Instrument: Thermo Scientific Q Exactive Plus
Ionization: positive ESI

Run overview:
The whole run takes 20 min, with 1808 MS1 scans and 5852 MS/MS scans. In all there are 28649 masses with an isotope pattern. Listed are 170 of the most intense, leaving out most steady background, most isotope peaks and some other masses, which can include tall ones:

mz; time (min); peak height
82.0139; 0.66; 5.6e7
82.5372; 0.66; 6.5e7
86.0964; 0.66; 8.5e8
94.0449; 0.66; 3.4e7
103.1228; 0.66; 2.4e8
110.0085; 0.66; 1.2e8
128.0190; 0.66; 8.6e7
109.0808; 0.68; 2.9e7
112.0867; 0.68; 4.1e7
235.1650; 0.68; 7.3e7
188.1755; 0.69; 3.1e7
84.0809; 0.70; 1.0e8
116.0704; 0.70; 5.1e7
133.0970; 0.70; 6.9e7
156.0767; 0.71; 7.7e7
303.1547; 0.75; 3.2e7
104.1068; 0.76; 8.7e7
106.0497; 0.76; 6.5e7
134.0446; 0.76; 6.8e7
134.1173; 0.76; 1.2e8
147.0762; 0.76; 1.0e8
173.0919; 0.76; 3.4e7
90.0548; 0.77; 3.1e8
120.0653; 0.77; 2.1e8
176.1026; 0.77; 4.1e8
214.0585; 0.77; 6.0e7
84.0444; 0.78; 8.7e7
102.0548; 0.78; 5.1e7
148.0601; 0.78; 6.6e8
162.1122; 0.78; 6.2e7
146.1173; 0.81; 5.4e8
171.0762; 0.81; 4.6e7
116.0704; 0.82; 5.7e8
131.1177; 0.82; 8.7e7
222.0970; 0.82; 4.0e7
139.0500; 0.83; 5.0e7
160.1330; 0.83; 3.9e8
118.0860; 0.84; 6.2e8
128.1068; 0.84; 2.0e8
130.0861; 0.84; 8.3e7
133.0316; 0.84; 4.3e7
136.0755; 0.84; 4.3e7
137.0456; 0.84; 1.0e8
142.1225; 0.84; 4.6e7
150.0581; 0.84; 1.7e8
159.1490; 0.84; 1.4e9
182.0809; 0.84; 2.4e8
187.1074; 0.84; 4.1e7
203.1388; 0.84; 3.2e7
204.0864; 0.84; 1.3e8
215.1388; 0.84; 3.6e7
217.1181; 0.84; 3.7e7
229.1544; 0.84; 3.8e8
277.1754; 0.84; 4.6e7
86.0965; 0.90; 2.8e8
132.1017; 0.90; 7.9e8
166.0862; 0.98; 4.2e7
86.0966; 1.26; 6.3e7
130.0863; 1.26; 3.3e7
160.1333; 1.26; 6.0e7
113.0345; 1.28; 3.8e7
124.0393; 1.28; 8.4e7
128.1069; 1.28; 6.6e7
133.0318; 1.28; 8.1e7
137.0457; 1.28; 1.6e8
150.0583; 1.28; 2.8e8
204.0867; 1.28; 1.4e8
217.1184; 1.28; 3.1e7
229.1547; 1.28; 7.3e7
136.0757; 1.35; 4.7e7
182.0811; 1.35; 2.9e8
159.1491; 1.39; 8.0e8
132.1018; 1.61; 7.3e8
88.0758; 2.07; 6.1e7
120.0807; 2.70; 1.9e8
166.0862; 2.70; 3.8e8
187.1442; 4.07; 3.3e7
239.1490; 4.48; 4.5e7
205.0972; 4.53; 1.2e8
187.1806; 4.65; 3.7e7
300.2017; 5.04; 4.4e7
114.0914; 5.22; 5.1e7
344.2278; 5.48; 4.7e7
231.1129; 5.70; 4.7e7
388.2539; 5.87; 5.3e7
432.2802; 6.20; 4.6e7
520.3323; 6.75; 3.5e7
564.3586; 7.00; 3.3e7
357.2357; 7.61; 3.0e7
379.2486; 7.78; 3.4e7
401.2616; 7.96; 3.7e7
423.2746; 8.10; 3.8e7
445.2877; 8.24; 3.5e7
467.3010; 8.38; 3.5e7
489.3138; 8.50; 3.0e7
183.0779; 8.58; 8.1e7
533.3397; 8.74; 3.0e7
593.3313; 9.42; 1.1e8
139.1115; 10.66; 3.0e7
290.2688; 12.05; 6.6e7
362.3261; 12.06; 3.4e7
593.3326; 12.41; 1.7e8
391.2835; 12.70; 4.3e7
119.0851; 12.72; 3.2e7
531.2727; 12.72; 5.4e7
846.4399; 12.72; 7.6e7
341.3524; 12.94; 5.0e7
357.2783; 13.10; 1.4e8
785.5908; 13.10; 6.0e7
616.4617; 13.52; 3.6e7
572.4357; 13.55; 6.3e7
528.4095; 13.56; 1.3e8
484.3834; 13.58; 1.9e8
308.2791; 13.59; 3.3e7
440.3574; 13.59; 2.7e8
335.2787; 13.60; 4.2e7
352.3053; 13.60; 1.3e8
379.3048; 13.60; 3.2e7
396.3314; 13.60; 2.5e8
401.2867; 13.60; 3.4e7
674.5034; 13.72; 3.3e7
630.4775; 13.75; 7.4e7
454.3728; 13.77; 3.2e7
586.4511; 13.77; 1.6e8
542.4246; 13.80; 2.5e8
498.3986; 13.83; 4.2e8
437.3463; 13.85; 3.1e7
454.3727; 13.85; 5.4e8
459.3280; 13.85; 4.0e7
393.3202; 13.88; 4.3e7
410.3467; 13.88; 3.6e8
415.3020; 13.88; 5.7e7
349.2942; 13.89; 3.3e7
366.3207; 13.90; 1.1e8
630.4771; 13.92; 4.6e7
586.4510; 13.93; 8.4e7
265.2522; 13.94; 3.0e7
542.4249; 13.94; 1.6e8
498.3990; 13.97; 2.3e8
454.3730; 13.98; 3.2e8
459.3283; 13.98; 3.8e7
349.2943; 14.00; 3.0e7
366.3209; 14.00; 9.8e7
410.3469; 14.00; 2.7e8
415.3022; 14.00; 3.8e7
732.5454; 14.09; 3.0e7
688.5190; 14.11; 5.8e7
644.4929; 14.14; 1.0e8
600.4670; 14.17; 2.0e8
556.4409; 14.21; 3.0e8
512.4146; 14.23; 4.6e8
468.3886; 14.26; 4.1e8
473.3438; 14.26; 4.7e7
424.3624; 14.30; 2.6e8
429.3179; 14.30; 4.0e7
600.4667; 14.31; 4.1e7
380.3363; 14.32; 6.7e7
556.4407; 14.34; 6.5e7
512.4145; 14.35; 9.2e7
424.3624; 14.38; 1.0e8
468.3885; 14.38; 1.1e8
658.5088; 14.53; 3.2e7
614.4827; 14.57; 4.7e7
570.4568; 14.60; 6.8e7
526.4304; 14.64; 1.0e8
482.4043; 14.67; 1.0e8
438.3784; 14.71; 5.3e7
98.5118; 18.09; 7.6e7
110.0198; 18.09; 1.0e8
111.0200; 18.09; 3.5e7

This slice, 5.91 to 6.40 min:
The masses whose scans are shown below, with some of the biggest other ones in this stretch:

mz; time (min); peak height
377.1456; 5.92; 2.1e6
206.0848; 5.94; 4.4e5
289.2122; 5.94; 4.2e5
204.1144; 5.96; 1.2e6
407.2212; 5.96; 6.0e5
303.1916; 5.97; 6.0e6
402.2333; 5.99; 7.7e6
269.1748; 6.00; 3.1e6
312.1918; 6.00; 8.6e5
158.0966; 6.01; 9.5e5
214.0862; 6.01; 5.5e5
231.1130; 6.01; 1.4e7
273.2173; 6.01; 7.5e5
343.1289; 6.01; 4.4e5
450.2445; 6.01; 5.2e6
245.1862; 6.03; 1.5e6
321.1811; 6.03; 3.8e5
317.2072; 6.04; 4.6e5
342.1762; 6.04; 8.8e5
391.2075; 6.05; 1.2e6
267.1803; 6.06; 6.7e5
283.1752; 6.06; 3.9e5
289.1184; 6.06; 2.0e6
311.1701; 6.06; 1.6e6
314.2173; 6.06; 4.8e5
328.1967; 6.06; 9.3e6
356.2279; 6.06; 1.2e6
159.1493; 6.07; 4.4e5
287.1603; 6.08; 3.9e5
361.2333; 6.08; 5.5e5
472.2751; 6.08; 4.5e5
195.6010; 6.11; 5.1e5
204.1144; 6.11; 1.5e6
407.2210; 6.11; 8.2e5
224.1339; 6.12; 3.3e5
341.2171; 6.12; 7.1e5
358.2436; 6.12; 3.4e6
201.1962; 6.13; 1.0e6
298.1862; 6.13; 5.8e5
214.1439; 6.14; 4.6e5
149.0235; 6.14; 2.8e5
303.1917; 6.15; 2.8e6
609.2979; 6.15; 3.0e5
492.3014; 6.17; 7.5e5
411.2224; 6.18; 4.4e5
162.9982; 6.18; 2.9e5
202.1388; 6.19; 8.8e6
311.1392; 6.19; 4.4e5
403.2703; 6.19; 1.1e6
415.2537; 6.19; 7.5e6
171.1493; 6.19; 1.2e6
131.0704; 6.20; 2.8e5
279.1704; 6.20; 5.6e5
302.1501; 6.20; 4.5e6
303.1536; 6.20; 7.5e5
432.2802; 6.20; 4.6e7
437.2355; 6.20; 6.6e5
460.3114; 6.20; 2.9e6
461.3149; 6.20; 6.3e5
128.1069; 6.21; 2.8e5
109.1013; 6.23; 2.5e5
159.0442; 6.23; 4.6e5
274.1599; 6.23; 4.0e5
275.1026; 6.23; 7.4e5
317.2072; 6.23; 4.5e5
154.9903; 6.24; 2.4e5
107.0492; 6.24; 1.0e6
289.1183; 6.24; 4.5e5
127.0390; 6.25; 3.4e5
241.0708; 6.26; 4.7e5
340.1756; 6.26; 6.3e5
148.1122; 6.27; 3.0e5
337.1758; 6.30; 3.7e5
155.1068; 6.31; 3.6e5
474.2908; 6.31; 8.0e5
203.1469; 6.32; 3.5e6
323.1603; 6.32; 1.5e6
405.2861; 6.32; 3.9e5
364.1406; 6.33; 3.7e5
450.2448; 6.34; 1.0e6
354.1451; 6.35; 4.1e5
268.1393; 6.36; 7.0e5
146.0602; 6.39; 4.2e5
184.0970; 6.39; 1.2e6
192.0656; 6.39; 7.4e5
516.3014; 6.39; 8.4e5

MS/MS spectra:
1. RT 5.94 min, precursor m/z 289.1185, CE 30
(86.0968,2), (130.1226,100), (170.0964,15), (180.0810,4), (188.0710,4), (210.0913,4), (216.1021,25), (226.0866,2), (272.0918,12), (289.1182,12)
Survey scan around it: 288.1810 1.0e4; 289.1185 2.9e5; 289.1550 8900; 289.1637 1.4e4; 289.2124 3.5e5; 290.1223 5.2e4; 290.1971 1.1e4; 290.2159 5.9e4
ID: The ion is C15H17N2O4+. This scan alone may not settle the call. The spectrum may be mixed.

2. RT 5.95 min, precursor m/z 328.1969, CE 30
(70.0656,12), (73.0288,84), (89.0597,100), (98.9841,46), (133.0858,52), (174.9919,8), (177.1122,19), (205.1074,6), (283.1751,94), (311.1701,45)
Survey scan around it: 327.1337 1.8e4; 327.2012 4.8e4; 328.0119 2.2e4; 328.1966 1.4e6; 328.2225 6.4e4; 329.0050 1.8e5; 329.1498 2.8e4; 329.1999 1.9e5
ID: [M+NH4]+ of C13H26O8, probably O=COCCOCCOCCOCCOCCOCCO. Confidence 0.73.
Assigned peaks: 73.0288 = C3H5O2+; 89.0597 = C4H9O2+ (piece *CCOCCO); 133.0858 = C6H13O3+ (piece *CCOCCOCCO); 177.1122 = C8H17O4+ (piece *CCOCCOCCOCCO); 283.1751 = C12H27O7+ (loss of CH3NO); 311.1701 = C13H27O8+ (loss of NH3)
Chance of each structure for C13H26O8 [M+NH4]+: O=COCCOCCOCCOCCOCCOCCO 0.73; other 0.27

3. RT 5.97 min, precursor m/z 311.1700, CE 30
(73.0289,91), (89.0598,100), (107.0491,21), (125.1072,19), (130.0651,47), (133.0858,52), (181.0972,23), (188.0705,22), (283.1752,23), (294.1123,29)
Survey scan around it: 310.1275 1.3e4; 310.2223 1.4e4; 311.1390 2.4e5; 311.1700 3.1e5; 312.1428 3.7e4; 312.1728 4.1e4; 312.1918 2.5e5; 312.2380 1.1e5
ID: Comes out with scan 2, and together they fit one molecule, C13H26O8, as [M+NH4]+ there and [M+H]+ here. So this ion is probably C13H27O8+.
Assigned peaks: 73.0289 = C3H5O2+; 89.0598 = C4H9O2+; 107.0491 = C7H7O+; 133.0858 = C6H13O3+ (loss of C7H14O5); 283.1752 = C12H27O7+ (loss of CO)
Chance of each structure for C13H26O8 [M+H]+: O=COCCOCCOCCOCCOCCOCCO 0.17; other 0.83

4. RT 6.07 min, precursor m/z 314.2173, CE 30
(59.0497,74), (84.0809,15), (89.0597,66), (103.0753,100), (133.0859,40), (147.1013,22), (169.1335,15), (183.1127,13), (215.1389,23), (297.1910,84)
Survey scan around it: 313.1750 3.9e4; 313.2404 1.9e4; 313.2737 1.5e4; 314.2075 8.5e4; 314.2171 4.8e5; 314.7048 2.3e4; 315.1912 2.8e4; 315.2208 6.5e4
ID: [M+NH4]+ of C13H28O7, probably hexaethylene glycol monomethyl ether, COCCOCCOCCOCCOCCOCCO. Confidence 0.76. Likely class: Organooxygen compounds.
Assigned peaks: 59.0497 = C3H7O+; 89.0597 = C4H9O2+; 103.0753 = C5H11O2+ (piece *CCOCCOC); 133.0859 = C6H13O3+; 147.1013 = C7H15O3+ (piece *CCOCCOCCOC); 297.1910 = C13H29O7+ (loss of NH3)
Chance of each structure for C13H28O7 [M+NH4]+: hexaethylene glycol monomethyl ether, COCCOCCOCCOCCOCCOCCO 0.76; other 0.24

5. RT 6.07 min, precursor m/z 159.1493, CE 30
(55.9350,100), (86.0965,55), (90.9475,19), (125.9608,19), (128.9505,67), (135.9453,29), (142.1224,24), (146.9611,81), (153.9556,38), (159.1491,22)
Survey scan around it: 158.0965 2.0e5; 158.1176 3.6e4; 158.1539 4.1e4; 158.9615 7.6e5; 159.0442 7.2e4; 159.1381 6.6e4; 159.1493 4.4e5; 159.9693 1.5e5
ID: [M+H]+ of C8H18N2O, probably C3:0 Cadaverine, CCC(=O)NCCCCCN. Much of the strong signal is not assigned to this ion. The spectrum may be mixed.

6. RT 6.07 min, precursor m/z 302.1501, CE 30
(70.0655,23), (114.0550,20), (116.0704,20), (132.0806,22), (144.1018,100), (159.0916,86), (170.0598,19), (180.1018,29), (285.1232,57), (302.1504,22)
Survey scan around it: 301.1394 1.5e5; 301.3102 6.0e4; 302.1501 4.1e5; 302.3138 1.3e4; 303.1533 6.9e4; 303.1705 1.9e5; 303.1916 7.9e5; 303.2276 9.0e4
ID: Likely trp-pro, NC(Cc1c[nH]c2ccccc12)C(=O)N1CCCC1C(=O)O or a close isomer (C16H19N3O3, [M+H]+). Confidence 0.80. Likely class: Carboxylic acids and derivatives.
Assigned peaks: 70.0655 = C4H8N+; 114.0550 = C5H8NO2+ (loss of C11H12N2O); 116.0704 = C5H10NO2+ (loss of C11H10N2O); 132.0806 = C9H10N+ (loss of C7H10N2O3); 144.1018 = C7H14NO2+ (loss of C9H6N2O); 159.0916 = C10H11N2+ (loss of C6H9NO3); 170.0598 = C11H8NO+ (loss of C5H12N2O2); 180.1018 = C10H14NO2+ (loss of C6H6N2O); 285.1232 = C16H17N2O3+ (loss of NH3); 302.1504 = C16H20N3O3+ precursor

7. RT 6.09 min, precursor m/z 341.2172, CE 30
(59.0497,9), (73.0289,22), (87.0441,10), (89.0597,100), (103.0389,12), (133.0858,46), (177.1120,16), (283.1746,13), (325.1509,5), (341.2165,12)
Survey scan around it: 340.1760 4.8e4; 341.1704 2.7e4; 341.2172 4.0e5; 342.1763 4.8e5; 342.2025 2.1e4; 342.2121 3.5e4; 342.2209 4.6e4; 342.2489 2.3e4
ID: Ion C15H33O8+, likely [M+H]+ of C15H32O8; structure open. Confidence 0.85. Likely class: Organooxygen compounds.
Assigned peaks: 59.0497 = C3H7O+; 73.0289 = C3H5O2+; 87.0441 = C4H7O2+; 89.0597 = C4H9O2+; 103.0389 = C4H7O3+; 133.0858 = C6H13O3+; 177.1120 = C8H17O4+ (loss of C7H16O4); 283.1746 = C12H27O7+ (loss of C3H6O); 341.2165 = C15H33O8+ precursor
Chance of each structure for C15H32O8 [M+H]+: CC(O)COCCOCCOCCOCCOCCOCCO 0.13; OCCCOCCOCCOCCOCCOCCOCCO 0.09; COCCOCCOCCOCCOCCOCCOCCO 0.08; CC(CO)OCCOCCOCCOCCOCCOCCO (in silico) 0.06; other 0.64

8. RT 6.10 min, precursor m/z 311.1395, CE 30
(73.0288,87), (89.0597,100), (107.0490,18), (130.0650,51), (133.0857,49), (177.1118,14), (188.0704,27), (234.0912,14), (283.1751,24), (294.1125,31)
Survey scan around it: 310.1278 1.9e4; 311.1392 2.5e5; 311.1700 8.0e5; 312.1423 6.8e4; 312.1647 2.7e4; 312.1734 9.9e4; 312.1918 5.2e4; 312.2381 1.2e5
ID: Ion C18H19N2O3+, likely [M+H]+ of C18H18N2O3; structure open. Confidence 0.83. The spectrum may be mixed.
Assigned peaks: 73.0288 = C3H5O2+; 107.0490 = C7H7O+; 130.0650 = C9H8N+ (loss of C9H11NO3); 188.0704 = C11H10NO2+ (loss of C7H9NO); 234.0912 = C16H12NO+ (loss of C2H7NO2); 294.1125 = C18H16NO3+ (loss of NH3)
Chance of each structure for C18H18N2O3 [M+H]+: O=C(O)C(Cc1c[nH]c2ccccc12)NCc1ccc(O)cc1 0.15; O=C(O)C(Cc1c[nH]c2ccccc12)NCc1ccccc1O 0.05; other 0.80

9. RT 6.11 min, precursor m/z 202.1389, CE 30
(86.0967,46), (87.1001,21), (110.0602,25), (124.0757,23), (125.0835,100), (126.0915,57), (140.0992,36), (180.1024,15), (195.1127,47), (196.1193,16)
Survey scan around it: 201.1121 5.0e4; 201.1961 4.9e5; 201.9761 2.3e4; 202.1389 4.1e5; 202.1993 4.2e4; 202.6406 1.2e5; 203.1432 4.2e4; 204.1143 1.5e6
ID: Likely multiply charged ion. Another ion of the same compound would help confirm this. Confidence 0.90.

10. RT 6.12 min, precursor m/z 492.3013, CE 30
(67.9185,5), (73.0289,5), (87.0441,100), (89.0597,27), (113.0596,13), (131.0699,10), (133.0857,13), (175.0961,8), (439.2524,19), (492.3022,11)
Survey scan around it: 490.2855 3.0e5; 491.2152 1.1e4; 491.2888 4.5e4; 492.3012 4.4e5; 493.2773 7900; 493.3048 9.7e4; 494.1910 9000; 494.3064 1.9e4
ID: Tentatively OCCOCCOCCOCCOCCOOCCOCCOCCOCCOCCO or a related isomer (C20H42O12, [M+NH4]+). Confidence 0.52. Likely class: Organooxygen compounds.
Assigned peaks: 73.0289 = C3H5O2+; 87.0441 = C4H7O2+; 89.0597 = C4H9O2+; 113.0596 = C6H9O2+; 131.0699 = C6H11O3+; 133.0857 = C6H13O3+; 175.0961 = C8H15O4+; 439.2524 = C20H39O10+ (loss of 2 H2O + NH3); 492.3022 = C20H46NO12+ precursor
Chance of each structure for C20H42O12 [M+NH4]+: OCCOCCOCCOCCOCCOOCCOCCOCCOCCOCCO 0.20; other 0.80

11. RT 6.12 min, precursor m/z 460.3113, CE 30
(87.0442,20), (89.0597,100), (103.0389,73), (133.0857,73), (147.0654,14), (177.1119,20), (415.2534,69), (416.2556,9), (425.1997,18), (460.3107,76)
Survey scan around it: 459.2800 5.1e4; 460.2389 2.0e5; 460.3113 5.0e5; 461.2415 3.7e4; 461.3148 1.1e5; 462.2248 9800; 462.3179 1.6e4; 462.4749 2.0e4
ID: Tentatively PEG-10EO, CCOCCOCCOCCOCCOCCOCCOCCOCCOCCO (C20H42O10, [M+NH4]+). Confidence 0.52. Likely class: Organooxygen compounds.
Assigned peaks: 87.0442 = C4H7O2+; 89.0597 = C4H9O2+; 103.0389 = C4H7O3+; 133.0857 = C6H13O3+; 147.0654 = C6H11O4+; 177.1119 = C8H17O4+; 415.2534 = C18H39O10+ (loss of C2H7N); 460.3107 = C20H46NO10+ precursor
Chance of each structure for C20H42O10 [M+NH4]+: PEG-10EO, CCOCCOCCOCCOCCOCCOCCOCCOCCOCCO 0.52; other 0.48

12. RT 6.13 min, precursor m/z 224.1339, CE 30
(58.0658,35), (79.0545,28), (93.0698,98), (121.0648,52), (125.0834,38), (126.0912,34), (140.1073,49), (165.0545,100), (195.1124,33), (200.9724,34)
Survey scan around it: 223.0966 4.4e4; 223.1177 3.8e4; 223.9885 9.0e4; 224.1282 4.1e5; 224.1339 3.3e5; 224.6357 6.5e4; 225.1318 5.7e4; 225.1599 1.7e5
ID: Fragments with one fitting formula: 58.0658 C3H8N+. Formula: undetermined. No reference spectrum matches. The spectrum may be mixed.

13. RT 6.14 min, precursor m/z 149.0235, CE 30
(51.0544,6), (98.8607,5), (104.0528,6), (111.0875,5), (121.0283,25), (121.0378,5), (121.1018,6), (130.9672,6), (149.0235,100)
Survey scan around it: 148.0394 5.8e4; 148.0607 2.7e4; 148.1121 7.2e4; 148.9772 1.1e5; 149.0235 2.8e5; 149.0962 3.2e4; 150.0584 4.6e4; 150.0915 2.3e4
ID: Ion formula probably C8H5O3+. Possibly formed in the source.

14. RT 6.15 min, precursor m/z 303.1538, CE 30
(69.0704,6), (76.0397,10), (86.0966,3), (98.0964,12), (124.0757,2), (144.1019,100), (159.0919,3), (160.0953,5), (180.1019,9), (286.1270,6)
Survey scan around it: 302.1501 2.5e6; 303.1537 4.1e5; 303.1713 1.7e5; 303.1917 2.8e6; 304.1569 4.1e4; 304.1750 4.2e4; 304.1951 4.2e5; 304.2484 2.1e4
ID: Formula candidates: C13H23N2O6+ 0.64. If right, neutral C13H22N2O6, [M+H]+. Under C13H23N2O6+: fragment formulas: 180.1019 C10H14NO2+, 144.1019 C7H14NO2+, 98.0964 C6H12N+, 76.0397 C2H6NO2+, 69.0704 C5H9+. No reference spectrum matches. The spectrum may be mixed.

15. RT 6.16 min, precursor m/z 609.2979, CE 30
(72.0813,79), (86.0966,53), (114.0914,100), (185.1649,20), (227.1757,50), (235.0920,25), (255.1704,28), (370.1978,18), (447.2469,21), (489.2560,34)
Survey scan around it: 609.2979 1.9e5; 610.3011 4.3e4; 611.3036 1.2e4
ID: Precursor loses C6H10O5 to 447.2469. Formula candidates: C25H45N4O13+ 0.68. If right, neutral C25H44N4O13, [M+H]+. Under C25H45N4O13+: fragment formulas: 370.1978 C17H28N3O6+, 255.1704 C13H23N2O3+, 235.0920 C8H15N2O6+, 227.1757 C12H23N2O2+, 185.1649 C10H21N2O+, 114.0914 C6H12NO+, 86.0966 C5H12N+, 72.0813 C4H10N+. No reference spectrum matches.

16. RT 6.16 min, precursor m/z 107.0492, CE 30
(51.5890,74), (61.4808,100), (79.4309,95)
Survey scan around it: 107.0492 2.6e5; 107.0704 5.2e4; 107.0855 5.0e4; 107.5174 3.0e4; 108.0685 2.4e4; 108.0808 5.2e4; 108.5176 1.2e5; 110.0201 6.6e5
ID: The ion is C7H7O+. Possibly formed in the source. Much of the strong signal is not assigned to this ion.

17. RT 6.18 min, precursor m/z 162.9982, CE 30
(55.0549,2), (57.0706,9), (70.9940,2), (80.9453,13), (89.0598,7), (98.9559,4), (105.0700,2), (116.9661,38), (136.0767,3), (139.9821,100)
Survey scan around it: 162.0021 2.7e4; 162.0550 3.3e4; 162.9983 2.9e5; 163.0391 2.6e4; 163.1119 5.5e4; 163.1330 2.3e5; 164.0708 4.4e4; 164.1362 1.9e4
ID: Likely inorganic or metal-containing ion. Confidence 0.80. The spectrum may be mixed.

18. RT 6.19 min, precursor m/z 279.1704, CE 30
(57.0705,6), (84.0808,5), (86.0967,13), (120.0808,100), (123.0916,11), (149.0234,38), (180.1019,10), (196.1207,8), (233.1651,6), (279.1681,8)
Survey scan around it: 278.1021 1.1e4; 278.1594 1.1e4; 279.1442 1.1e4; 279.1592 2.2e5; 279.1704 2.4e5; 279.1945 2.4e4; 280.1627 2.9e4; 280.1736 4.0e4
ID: Ion C15H23N2O3+, likely [M+H]+ of C15H22N2O3; structure open. Confidence 0.90. Likely class: Carboxylic acids and derivatives. The spectrum may be mixed.
Assigned peaks: 57.0705 = C4H9+; 84.0808 = C5H10N+ (loss of C10H13NO3); 86.0967 = C5H12N+ (loss of C10H11NO3); 120.0808 = C8H10N+ (loss of C7H13NO3); 123.0916 = C7H11N2+ (loss of C8H12O3); 149.0234 = C8H5O3+ (loss of C7H18N2); 180.1019 = C10H14NO2+ (loss of C5H9NO); 233.1651 = C14H21N2O+ (loss of CH2O2); 279.1681 = C15H23N2O3+ precursor
Chance of each structure for C15H22N2O3 [M+H]+: H-Leu-Phe-OH, CC(C)CC(N)C(=O)NC(Cc1ccccc1)C(=O)O 0.12; H-Phe-Leu-OH, CC(C)CC(NC(=O)C(N)Cc1ccccc1)C(=O)O 0.06; H-Ile-Phe, CCC(C)C(N)C(=O)NC(Cc1ccccc1)C(=O)O 0.05; Phenylalanylisoleucine, CCC(C)C(NC(=O)C(N)Cc1ccccc1)C(=O)O 0.03; other 0.74

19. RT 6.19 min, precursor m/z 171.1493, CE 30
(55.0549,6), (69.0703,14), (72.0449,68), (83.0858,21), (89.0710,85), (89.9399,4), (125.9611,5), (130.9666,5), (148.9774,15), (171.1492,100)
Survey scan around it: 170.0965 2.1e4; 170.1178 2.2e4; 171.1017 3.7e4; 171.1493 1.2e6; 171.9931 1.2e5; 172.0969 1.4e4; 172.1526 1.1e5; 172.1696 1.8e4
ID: Ion C9H19N2O+, likely [M+H]+ of C9H18N2O; structure open. Confidence 0.88.
Assigned peaks: 55.0549 = C4H7+ (loss of C5H12N2O); 69.0703 = C5H9+ (loss of C4H10N2O); 72.0449 = C3H6NO+ (loss of C6H13N); 83.0858 = C6H11+ (loss of C3H8N2O); 89.0710 = C3H9N2O+ (loss of C6H10); 171.1492 = C9H19N2O+ precursor
Chance of each structure for C9H18N2O [M+H]+: 3-Cyclohexyl-1,1-dimethylurea, CN(C)C(=O)NC1CCCCC1 0.27; other 0.73

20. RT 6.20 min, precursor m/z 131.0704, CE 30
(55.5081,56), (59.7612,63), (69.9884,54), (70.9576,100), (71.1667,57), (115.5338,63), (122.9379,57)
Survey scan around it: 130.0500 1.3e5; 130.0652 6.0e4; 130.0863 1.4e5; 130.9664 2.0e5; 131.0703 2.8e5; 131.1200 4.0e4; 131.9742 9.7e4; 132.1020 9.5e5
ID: Ion formula probably C6H11O3+. Much of the strong signal is not assigned to this ion.

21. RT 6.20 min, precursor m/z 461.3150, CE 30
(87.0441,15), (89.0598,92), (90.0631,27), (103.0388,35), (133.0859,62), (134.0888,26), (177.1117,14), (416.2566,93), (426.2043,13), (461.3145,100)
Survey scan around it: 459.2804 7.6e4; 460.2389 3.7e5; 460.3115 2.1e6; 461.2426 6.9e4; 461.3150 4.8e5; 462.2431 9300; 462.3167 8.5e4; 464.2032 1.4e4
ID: Ion C20H46NO10+, likely [M+NH4]+ of C20H42O10; structure open. Confidence 0.83. Likely class: Organooxygen compounds. What was isolated is the M+1 isotope of that ion.

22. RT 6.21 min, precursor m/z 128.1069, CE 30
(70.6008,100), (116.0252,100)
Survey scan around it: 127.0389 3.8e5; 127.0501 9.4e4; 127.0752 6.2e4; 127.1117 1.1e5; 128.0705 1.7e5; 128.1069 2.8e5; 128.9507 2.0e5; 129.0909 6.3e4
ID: The ion is C7H14NO+. This scan alone may not settle the call. Much of the strong signal is not assigned to this ion.

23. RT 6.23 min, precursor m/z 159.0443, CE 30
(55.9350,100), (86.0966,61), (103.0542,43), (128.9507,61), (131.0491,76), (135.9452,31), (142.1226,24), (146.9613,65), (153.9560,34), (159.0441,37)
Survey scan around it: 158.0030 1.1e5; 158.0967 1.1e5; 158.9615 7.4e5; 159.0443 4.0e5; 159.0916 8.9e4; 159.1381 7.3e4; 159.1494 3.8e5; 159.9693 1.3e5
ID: Precursor loses CO to 131.0491. Fragments with one fitting formula: 103.0542 C8H7+. Formula: undetermined. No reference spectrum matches. The spectrum may be mixed.

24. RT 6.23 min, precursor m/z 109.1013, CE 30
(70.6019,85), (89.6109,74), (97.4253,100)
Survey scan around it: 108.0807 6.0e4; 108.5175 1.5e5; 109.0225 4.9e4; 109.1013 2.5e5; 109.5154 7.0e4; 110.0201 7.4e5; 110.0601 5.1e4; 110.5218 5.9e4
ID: The ion is C8H13+. Possibly formed in the source. Much of the strong signal is not assigned to this ion. The spectrum may be mixed.

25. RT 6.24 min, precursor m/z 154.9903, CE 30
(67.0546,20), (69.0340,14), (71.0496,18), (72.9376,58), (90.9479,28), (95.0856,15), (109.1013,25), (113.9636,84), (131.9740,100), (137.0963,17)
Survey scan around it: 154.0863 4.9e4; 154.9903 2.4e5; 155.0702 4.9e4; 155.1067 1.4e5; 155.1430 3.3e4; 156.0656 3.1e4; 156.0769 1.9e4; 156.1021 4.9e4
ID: Likely inorganic or metal-containing ion. Confidence 0.80. The spectrum may be mixed.

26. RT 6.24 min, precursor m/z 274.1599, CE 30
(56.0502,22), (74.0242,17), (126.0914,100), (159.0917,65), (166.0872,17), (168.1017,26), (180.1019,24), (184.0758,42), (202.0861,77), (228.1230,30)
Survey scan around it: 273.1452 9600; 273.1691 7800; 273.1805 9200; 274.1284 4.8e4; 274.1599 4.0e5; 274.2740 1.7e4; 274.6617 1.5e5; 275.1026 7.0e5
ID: Fragments with one fitting formula: 126.0914 C7H12NO+, 74.0242 C2H4NO2+, 56.0502 C3H6N+. Formula: undetermined. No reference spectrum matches.

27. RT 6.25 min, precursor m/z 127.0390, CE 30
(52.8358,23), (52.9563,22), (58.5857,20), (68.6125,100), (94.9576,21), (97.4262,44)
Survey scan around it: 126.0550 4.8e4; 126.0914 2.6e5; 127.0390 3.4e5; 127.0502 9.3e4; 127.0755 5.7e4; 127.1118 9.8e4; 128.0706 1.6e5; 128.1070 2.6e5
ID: Ion formula probably C6H7O3+. Another ion of the same compound would help confirm this. Much of the strong signal is not assigned to this ion.

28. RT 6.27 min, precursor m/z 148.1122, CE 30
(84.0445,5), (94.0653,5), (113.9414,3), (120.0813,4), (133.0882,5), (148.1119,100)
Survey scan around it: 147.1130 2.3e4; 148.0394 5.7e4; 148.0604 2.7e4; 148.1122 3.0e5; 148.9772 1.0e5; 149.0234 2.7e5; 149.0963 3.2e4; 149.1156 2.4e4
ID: Ion C10H14N+, likely [M+H]+ of C10H13N; structure open. Confidence 0.72.
Assigned peaks: 94.0653 = C6H8N+ (loss of C4H6); 120.0813 = C8H10N+ (loss of C2H4); 148.1119 = C10H14N+ precursor
Chance of each structure for C10H13N [M+H]+: N-methyl-1,2,3,4-tetrahydroquinoline, CN1CCCc2ccccc21 0.27; Actinidine, Cc1cncc2c1CCC2C 0.13; 5,6-bis(ethenyl)-3-methylidene-2,4-dihydro-1H-pyridine, C=CC1=C(C=C)NCC(=C)C1 0.09; other 0.51

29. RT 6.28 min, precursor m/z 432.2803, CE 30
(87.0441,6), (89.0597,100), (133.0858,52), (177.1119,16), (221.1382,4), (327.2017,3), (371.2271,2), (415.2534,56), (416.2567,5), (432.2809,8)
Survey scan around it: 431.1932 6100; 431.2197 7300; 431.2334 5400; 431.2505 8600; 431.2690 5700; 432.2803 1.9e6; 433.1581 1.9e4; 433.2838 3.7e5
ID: [M+NH4]+ of C18H38O10, probably Nonaethylene glycol, OCCOCCOCCOCCOCCOCCOCCOCCOCCO. Confidence 0.88. Likely class: Organooxygen compounds.
Assigned peaks: 87.0441 = C4H7O2+; 89.0597 = C4H9O2+ (piece *CCOCCO); 133.0858 = C6H13O3+ (piece *CCOCCOCCO); 177.1119 = C8H17O4+ (piece *CCOCCOCCOCCO); 415.2534 = C18H39O10+ (loss of NH3); 432.2809 = C18H42NO10+ precursor
Chance of each structure for C18H38O10 [M+NH4]+: Nonaethylene glycol, OCCOCCOCCOCCOCCOCCOCCOCCOCCO 0.88; other 0.12

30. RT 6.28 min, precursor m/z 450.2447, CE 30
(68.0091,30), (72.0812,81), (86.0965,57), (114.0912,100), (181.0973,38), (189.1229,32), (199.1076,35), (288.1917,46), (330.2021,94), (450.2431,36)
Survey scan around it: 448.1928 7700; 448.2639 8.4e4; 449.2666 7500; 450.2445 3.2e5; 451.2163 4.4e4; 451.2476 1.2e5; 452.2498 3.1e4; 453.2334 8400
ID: Precursor loses C6H10O5 to 288.1917. Fragments with one fitting formula: 114.0912 C6H12NO+, 86.0965 C5H12N+, 72.0812 C4H10N+. Possible markers: 86.0965 (leucine or isoleucine immonium). Formula candidates: C19H36N3O9+ 0.39. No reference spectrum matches.

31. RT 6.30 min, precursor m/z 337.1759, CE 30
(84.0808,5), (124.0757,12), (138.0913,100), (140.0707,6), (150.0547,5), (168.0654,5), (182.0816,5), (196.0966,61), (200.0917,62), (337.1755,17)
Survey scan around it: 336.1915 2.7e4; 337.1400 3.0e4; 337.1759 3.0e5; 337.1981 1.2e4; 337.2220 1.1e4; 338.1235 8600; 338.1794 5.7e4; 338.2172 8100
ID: Formula candidates: C17H25N2O5+ 0.75. If right, neutral C17H24N2O5, [M+H]+. Under C17H25N2O5+: assigned product ions: 200.0917 C9H14NO4+, 196.0966 C10H14NO3+, 182.0816 C9H12NO3+, 168.0654 C8H10NO3+, 150.0547 C8H8NO2+, 140.0707 C7H10NO2+, 138.0913 C8H12NO+, 124.0757 C7H10NO+, 84.0808 C5H10N+. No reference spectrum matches.

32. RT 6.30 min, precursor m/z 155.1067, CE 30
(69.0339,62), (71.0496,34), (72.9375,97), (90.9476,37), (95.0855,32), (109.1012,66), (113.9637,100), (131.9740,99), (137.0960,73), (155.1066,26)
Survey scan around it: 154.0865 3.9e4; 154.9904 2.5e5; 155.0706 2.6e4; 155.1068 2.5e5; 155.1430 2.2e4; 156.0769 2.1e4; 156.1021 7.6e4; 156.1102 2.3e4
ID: Precursor loses H2O to 137.0960, CH2O2 to 109.1012, C2H4O2 to 95.0855. Fragments with one fitting formula: 137.0960 C9H13O+, 109.1012 C8H13+, 95.0855 C7H11+, 71.0496 C4H7O+, 69.0339 C4H5O+. Formula: undetermined. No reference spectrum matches. The spectrum may be mixed.

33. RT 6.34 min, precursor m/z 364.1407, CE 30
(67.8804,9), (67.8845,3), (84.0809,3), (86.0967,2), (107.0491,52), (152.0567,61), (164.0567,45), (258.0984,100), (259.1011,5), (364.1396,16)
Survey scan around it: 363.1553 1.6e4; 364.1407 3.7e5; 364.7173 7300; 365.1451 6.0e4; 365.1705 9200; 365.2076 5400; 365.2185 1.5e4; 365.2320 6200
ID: Fragments with one fitting formula: 164.0567 C6H6N5O+, 107.0491 C7H7O+. Formula candidates: C19H18N5O3+ 0.38. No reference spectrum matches.

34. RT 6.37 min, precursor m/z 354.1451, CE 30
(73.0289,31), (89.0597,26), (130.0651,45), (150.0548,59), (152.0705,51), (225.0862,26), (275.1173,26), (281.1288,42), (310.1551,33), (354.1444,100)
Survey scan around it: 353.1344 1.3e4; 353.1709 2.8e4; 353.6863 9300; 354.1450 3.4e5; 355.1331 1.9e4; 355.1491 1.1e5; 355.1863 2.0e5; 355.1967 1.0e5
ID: Ion C19H20N3O4+, likely [M+H]+ of C19H19N3O4; structure open. Confidence 0.75.
Assigned peaks: 73.0289 = C3H5O2+; 130.0651 = C9H8N+; 150.0548 = C8H8NO2+; 152.0705 = C8H10NO2+; 225.0862 = C10H13N2O4+ (loss of C9H7N); 275.1173 = C18H15N2O+ (loss of CH5NO3); 281.1288 = C17H17N2O2+ (loss of C2H3NO2); 310.1551 = C18H20N3O2+ (loss of CO2); 354.1444 = C19H20N3O4+ precursor
Chance of each structure for C19H19N3O4 [M+H]+: Cc1ncc(CO)c(C2NC(C(=O)O)Cc3c2[nH]c2ccccc32)c1O 0.43; Cc1ncc(CO)c(C=NC(Cc2c[nH]c3ccccc23)C(=O)O)c1O 0.06; O=C(O)C1=CC(=CC=NC(Cc2c[nH]c3ccccc23)C(=O)O)CCN1 0.06; other 0.45

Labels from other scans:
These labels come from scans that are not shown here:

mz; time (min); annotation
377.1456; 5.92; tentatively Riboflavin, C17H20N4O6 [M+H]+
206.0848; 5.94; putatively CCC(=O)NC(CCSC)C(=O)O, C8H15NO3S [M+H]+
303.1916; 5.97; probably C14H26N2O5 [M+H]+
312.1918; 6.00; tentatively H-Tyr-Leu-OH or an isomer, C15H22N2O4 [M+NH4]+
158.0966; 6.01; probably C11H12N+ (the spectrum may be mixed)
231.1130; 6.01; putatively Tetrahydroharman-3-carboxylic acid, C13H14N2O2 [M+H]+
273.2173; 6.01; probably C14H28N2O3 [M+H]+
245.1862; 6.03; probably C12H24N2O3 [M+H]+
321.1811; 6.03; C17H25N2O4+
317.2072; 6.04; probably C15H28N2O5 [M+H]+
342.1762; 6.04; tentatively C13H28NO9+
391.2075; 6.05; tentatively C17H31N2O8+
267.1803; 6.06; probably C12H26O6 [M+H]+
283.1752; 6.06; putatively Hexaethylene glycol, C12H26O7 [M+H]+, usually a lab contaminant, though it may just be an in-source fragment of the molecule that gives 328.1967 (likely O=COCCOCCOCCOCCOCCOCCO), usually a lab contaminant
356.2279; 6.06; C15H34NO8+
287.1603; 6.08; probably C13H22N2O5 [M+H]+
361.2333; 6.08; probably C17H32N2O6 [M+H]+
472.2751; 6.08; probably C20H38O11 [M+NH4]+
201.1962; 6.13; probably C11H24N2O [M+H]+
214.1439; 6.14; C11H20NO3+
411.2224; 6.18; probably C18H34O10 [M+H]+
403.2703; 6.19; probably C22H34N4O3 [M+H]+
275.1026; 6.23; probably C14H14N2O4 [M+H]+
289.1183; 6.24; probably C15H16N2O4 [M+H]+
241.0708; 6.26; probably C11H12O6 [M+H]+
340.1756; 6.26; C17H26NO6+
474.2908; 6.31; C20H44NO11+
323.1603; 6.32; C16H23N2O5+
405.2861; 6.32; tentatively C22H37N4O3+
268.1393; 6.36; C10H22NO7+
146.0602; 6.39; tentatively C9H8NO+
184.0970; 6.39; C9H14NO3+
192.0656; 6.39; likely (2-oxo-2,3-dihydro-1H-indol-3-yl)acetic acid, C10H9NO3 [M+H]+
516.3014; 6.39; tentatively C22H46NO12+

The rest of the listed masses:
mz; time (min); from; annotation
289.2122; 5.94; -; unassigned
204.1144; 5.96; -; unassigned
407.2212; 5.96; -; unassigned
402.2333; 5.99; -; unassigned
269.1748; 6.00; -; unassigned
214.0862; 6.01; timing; probably [M+H-NH3]+ of the molecule that gives 231.1130 (putatively Tetrahydroharman-3-carboxylic acid)
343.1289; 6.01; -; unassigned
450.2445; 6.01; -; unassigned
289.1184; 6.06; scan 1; probably C15H17N2O4+ (the spectrum may be mixed)
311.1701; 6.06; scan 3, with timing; probably [M+H]+ of the molecule that gives 328.1967 (likely O=COCCOCCOCCOCCOCCOCCO), usually a lab contaminant
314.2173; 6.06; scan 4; likely hexaethylene glycol monomethyl ether, C13H28O7 [M+NH4]+, usually a lab contaminant
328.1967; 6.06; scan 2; likely O=COCCOCCOCCOCCOCCOCCO, C13H26O8 [M+NH4]+, usually a lab contaminant
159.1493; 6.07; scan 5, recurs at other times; likely C3:0 Cadaverine, C8H18N2O [M+H]+ (the spectrum may be mixed) (perhaps background, or a peak's tail)
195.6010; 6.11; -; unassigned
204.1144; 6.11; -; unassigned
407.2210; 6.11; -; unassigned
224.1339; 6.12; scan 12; unassigned
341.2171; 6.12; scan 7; probably C15H32O8 [M+H]+
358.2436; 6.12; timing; probably [M+NH4]+ of the molecule that gives 341.2171 (C15H32O8)
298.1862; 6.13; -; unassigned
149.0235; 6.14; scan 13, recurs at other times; tentatively C8H5O3+ (perhaps background, or a peak's tail)
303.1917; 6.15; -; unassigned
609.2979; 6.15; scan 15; unassigned
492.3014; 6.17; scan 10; tentatively OCCOCCOCCOCCOCCOOCCOCCOCCOCCOCCO or an isomer, C20H42O12 [M+NH4]+, usually a lab contaminant
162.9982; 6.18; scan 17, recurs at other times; probably an inorganic or metal-containing ion (perhaps background, or a peak's tail)
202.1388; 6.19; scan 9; probably a multiply charged ion
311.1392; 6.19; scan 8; probably C18H18N2O3 [M+H]+ (the spectrum may be mixed)
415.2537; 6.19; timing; probably [M+H]+ of the molecule that gives 432.2802 (likely Nonaethylene glycol), usually a lab contaminant
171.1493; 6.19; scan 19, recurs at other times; probably C9H18N2O [M+H]+ (perhaps background, or a peak's tail)
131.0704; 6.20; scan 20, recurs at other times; tentatively C6H11O3+ (the spectrum may be mixed) (perhaps background, or a peak's tail)
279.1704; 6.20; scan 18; probably C15H22N2O3 [M+H]+ (the spectrum may be mixed)
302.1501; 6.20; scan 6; likely trp-pro or an isomer, C16H19N3O3 [M+H]+
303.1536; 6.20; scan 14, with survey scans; probably an isotope peak of 302.1501
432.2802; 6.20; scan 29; likely Nonaethylene glycol, C18H38O10 [M+NH4]+, usually a lab contaminant
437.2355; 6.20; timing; probably [M+Na]+ of the molecule that gives 432.2802 (likely Nonaethylene glycol), usually a lab contaminant
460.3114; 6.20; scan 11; tentatively PEG-10EO, C20H42O10 [M+NH4]+, usually a lab contaminant
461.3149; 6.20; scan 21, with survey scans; probably an isotope peak of 460.3114
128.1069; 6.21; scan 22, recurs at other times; probably C7H14NO+ (the spectrum may be mixed) (perhaps background, or a peak's tail)
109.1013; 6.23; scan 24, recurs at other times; probably C8H13+ (the spectrum may be mixed) (perhaps background, or a peak's tail)
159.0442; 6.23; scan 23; unassigned
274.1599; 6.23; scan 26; unassigned
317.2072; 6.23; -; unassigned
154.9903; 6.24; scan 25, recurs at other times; probably an inorganic or metal-containing ion (perhaps background, or a peak's tail)
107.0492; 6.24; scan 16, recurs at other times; probably C7H7O+ (the spectrum may be mixed) (perhaps background, or a peak's tail)
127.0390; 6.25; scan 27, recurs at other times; tentatively C6H7O3+ (the spectrum may be mixed) (perhaps background, or a peak's tail)
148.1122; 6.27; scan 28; probably C10H13N [M+H]+
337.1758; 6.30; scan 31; unassigned
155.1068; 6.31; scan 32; unassigned
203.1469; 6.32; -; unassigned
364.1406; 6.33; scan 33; unassigned
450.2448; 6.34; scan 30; unassigned
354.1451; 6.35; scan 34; probably C19H19N3O4 [M+H]+

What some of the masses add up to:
- At 6.01 min, 2 masses probably come from one molecule, putatively Tetrahydroharman-3-carboxylic acid (C13H14N2O2): 231.1130 [M+H]+ and 214.0862 [M+H-NH3]+.
- At 6.06 min, 2 masses probably come from one molecule, likely O=COCCOCCOCCOCCOCCOCCO (C13H26O8), usually a lab contaminant: 328.1967 [M+NH4]+ and 311.1701 [M+H]+.
- At 6.12 min, 2 masses probably come from one molecule, C15H32O8: 341.2171 [M+H]+ and 358.2436 [M+NH4]+.
- At 6.20 min, 3 masses probably come from one molecule, likely Nonaethylene glycol (C18H38O10), usually a lab contaminant: 432.2802 [M+NH4]+, 415.2537 [M+H]+ and 437.2355 [M+Na]+.